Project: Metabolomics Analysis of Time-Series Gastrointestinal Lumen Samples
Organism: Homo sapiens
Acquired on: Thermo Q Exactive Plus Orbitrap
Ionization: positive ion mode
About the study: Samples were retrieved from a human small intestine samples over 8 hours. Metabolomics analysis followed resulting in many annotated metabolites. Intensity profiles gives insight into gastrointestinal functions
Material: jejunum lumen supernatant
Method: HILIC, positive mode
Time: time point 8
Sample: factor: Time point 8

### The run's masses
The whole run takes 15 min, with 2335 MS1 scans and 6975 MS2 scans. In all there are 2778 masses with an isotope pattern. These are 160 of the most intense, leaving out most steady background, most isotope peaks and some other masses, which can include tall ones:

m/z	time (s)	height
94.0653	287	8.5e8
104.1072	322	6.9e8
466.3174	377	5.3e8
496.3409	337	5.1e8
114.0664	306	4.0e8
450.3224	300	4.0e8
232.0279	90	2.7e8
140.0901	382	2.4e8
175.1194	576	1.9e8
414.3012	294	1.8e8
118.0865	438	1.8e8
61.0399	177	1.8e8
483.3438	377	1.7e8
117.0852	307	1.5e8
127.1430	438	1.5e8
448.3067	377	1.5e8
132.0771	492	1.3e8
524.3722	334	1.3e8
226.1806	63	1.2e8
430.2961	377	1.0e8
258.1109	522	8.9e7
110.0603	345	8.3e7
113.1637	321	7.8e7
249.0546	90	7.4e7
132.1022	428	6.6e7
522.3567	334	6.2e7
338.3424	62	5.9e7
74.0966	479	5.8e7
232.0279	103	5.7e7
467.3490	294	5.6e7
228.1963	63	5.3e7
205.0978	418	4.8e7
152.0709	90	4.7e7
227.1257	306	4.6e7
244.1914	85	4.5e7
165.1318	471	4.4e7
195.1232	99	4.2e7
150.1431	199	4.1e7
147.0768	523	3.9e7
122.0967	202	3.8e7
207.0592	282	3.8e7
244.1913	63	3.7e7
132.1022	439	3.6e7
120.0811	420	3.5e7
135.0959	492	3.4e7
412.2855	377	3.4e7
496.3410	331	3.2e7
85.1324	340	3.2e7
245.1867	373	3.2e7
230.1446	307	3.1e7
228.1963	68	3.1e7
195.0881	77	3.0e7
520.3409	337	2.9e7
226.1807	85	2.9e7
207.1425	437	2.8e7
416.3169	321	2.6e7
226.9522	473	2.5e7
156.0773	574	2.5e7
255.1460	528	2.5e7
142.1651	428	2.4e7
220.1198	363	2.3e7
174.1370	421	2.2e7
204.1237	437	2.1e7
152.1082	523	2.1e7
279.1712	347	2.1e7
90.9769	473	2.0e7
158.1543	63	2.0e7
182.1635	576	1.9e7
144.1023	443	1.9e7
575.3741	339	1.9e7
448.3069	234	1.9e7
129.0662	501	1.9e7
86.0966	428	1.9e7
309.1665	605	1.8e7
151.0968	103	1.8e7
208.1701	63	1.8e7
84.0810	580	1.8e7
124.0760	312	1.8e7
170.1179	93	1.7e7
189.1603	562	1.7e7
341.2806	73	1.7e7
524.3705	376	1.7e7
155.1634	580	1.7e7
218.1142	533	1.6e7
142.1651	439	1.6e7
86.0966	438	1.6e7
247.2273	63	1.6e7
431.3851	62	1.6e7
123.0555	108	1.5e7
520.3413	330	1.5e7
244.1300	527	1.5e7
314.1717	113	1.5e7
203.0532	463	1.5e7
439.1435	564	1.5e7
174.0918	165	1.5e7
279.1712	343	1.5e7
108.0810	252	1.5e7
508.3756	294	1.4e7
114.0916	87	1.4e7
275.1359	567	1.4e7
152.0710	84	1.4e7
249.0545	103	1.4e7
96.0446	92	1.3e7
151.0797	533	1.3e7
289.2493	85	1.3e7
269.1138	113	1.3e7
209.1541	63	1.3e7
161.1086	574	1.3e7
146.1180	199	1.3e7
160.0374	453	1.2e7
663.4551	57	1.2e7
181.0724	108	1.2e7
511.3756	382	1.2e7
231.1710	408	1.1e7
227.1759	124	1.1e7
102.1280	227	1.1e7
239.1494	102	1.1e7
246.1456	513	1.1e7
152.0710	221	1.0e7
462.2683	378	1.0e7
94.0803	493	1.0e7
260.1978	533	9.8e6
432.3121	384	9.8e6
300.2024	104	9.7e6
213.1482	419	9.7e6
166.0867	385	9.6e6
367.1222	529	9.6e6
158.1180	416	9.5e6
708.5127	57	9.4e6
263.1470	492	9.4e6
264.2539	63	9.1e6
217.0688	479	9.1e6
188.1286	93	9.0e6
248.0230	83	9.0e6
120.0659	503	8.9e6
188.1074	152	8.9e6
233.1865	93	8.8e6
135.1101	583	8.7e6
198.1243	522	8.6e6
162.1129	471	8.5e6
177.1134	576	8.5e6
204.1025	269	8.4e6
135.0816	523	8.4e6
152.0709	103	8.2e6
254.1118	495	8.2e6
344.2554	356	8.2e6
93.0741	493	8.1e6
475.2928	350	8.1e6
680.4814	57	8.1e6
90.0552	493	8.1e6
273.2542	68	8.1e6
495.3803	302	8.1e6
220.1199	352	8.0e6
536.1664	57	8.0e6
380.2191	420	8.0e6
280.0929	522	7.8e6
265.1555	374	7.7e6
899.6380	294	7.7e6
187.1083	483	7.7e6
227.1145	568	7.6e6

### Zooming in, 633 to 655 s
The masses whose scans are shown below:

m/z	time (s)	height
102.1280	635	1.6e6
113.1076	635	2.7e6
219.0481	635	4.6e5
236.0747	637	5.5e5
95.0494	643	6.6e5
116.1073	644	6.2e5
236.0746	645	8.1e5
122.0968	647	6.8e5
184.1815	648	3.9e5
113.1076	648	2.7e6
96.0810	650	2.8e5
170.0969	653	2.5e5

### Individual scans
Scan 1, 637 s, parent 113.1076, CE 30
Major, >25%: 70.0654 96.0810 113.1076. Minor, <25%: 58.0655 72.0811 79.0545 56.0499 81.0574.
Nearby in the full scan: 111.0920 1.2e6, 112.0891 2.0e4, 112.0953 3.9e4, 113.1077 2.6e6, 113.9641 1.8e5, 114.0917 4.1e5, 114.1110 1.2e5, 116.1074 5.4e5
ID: The ion is C6H13N2+. Estimated probability 1.00.

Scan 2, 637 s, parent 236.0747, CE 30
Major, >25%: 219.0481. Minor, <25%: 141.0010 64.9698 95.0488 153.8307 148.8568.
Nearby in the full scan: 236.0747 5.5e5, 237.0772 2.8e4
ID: Diphenylsulfone, O=S(=O)(c1ccccc1)c1ccccc1; C12H10O2S, [M+NH4]+. No standard was run. Estimated probability 0.95. Class: Benzene and substituted derivatives.
Chance of each structure for C12H10O2S [M+NH4]+: Diphenylsulfone, O=S(=O)(c1ccccc1)c1ccccc1, p=0.95 | not listed, p=0.05

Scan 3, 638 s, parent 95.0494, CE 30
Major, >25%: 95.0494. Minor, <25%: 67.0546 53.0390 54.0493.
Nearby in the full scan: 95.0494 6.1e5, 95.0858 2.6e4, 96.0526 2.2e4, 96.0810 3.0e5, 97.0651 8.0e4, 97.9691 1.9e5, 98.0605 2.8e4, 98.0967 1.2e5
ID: The ion is C6H7O+. Estimated probability 0.96.
Chance of each structure: 2-ethynylbut-3-enal, C#CC(C=C)C=O as [M+H]+, p=0.13 | 3-methylpenta-1,2,4-trien-1-one, C=CC(C)=C=C=O as [M+H]+, p=0.04 | 5-Methylfurfuryl alcohol, Cc1ccc(CO)o1 as [M+H-H2O]+, p=0.04 | not listed, p=0.79

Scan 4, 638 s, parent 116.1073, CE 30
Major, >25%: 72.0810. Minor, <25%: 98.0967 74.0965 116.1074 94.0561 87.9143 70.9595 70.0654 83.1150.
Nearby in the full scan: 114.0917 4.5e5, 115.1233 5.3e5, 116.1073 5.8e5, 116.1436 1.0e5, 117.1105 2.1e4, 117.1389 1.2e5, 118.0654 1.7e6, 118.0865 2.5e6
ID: The ion is C6H14NO+. Estimated probability 1.00.

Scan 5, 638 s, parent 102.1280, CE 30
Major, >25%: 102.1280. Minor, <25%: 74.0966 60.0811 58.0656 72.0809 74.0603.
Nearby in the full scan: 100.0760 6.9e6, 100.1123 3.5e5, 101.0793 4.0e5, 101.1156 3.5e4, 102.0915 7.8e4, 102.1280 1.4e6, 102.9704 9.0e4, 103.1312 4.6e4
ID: The ion is C6H16N+. Estimated probability 1.00. Class: Organonitrogen compounds.

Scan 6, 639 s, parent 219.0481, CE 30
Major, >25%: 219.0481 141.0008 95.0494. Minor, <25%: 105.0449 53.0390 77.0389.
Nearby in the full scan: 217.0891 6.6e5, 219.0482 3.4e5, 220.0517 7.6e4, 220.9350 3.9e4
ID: Ion C12H11O2S+, likely [M+H]+ of C12H10O2S; structure open. Estimated probability 1.00. Class: Benzene and substituted derivatives.
Chance of each structure for C12H10O2S [M+H]+: Diphenylsulfone, O=S(=O)(c1ccccc1)c1ccccc1, p=0.47 | not listed, p=0.53

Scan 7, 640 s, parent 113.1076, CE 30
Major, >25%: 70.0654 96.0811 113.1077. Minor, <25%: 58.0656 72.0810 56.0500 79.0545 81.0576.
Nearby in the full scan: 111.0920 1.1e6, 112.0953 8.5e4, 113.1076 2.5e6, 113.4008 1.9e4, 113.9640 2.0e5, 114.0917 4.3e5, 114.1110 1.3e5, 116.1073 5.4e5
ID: The ion is C6H13N2+. Estimated probability 1.00.

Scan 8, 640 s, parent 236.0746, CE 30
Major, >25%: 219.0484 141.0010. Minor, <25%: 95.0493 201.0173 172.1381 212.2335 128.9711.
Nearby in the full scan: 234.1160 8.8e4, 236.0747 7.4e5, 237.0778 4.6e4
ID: Diphenylsulfone, O=S(=O)(c1ccccc1)c1ccccc1; C12H10O2S, [M+NH4]+. No standard was run. Estimated probability 0.95. Class: Benzene and substituted derivatives.
Chance of each structure for C12H10O2S [M+NH4]+: Diphenylsulfone, O=S(=O)(c1ccccc1)c1ccccc1, p=0.95 | not listed, p=0.05

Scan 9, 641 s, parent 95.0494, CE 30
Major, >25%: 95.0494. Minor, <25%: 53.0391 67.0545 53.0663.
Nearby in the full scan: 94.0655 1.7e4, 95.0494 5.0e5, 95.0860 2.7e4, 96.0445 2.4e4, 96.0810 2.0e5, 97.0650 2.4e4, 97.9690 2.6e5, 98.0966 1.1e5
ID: The ion is C6H7O+. Estimated probability 0.97.

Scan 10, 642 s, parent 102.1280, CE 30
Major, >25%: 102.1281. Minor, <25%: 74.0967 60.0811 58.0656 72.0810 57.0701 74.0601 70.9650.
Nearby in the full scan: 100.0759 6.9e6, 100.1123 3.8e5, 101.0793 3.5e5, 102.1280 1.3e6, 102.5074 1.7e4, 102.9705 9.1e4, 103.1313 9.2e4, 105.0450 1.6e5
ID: The ion is C6H16N+. Estimated probability 1.00. Class: Organonitrogen compounds.

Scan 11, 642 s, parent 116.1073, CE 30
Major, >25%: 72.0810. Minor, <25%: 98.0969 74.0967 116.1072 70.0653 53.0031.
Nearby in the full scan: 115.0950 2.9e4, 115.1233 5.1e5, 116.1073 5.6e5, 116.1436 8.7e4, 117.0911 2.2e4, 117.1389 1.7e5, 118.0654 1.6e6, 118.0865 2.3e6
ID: The ion is C6H14NO+. Estimated probability 1.00.

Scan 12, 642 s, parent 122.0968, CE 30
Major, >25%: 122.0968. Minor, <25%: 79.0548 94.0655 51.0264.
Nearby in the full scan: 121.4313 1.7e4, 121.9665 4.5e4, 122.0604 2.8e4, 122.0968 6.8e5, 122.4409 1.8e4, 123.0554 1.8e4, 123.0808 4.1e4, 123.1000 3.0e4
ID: The ion is C8H12N+. Estimated probability 0.99.
Chance of each structure for C8H11N [M+H]+: 4-ethylaniline, CCc1ccc(N)cc1, p=0.11 | N-ethylaniline, CCNc1ccccc1, p=0.07 | C#CC1(N)C=CCCC1 (in silico), p=0.03 | 3-methyl-2,4,5,6-tetrahydrocyclopenta[c]pyrrole, Cc1[nH]cc2c1CCC2, p=0.03 | C=C1C=CN2CCCC12 (in silico), p=0.03 | not listed, p=0.73

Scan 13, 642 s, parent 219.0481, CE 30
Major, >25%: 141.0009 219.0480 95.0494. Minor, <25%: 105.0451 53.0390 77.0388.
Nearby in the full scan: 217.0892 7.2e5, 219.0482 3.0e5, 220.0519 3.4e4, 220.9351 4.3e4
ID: Ion C12H11O2S+, likely [M+H]+ of C12H10O2S; structure open. Estimated probability 1.00. Class: Benzene and substituted derivatives.
Chance of each structure for C12H10O2S [M+H]+: Diphenylsulfone, O=S(=O)(c1ccccc1)c1ccccc1, p=0.47 | not listed, p=0.53

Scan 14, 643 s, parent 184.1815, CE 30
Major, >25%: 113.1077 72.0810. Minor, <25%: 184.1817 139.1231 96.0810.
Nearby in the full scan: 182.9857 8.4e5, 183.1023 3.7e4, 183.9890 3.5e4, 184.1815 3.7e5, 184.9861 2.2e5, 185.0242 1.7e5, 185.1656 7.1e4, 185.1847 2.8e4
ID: The ion is C10H22N3+. Estimated probability 1.00.

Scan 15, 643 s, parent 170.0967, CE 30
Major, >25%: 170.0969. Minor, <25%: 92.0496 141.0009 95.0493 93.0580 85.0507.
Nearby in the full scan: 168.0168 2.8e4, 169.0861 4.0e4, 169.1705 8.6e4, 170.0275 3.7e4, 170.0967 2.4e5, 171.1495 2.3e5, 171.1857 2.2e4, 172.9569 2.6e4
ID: The ion is C12H12N+. Estimated probability 1.00. Class: Benzene and substituted derivatives.

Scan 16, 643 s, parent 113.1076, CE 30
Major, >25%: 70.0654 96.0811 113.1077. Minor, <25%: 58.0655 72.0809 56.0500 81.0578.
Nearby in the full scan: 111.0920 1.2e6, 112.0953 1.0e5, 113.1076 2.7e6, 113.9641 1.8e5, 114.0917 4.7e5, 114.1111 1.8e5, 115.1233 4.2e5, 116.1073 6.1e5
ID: The ion is C6H13N2+. Estimated probability 1.00.

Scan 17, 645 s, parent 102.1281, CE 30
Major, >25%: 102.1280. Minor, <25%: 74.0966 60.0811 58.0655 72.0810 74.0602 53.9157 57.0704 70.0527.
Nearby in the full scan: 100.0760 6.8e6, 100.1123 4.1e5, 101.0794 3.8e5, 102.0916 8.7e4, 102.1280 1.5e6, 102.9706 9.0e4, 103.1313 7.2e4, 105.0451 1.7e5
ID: The ion is C6H16N+. Estimated probability 1.00. Class: Organonitrogen compounds.

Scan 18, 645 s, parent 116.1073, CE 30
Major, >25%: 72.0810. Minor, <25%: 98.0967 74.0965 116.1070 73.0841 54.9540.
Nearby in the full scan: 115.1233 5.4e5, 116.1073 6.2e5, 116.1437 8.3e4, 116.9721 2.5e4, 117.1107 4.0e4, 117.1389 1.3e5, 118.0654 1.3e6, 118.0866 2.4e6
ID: The ion is C6H14NO+. Estimated probability 1.00.

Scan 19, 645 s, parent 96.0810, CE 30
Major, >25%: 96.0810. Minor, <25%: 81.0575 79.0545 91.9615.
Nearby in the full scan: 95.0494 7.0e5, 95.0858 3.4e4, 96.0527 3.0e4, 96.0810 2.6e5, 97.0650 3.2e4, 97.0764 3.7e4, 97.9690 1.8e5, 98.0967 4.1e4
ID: Losses from the precursor: NH3 to 79.0545. Ion C6H10N+, likely [M+H]+ of C6H9N; structure open. Estimated probability 0.77.
Chance of each structure for C6H9N [M+H]+: 2,5-Dimethyl-1H-pyrrole, Cc1ccc(C)[nH]1, p=0.41 | not listed, p=0.59

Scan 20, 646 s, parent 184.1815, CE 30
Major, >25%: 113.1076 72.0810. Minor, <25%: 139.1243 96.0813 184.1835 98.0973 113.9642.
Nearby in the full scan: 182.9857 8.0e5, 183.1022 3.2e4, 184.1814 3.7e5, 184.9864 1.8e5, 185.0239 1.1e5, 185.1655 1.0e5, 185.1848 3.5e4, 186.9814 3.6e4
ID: The ion is C10H22N3+. Estimated probability 1.00.

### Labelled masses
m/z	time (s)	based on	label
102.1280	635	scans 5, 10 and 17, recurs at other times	C6H16N+ (perhaps background, or a peak's tail)
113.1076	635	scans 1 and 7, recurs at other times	C6H13N2+ (perhaps background, or a peak's tail)
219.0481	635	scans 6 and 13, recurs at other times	probably C12H10O2S [M+H]+ (perhaps background, or a peak's tail)
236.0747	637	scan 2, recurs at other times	Diphenylsulfone, C12H10O2S [M+NH4]+, usually a lab contaminant (perhaps background, or a peak's tail)
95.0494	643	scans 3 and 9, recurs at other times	C6H7O+ (perhaps background, or a peak's tail)
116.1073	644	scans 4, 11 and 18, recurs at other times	C6H14NO+ (perhaps background, or a peak's tail)
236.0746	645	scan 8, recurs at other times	Diphenylsulfone, C12H10O2S [M+NH4]+, usually a lab contaminant (perhaps background, or a peak's tail)
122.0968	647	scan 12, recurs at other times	C8H12N+ (perhaps background, or a peak's tail)
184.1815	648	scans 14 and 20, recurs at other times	C10H22N3+ (perhaps background, or a peak's tail)
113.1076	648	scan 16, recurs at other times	C6H13N2+ (perhaps background, or a peak's tail)
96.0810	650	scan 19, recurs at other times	probably C6H9N [M+H]+ (perhaps background, or a peak's tail)
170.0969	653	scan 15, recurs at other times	C12H12N+ (perhaps background, or a peak's tail)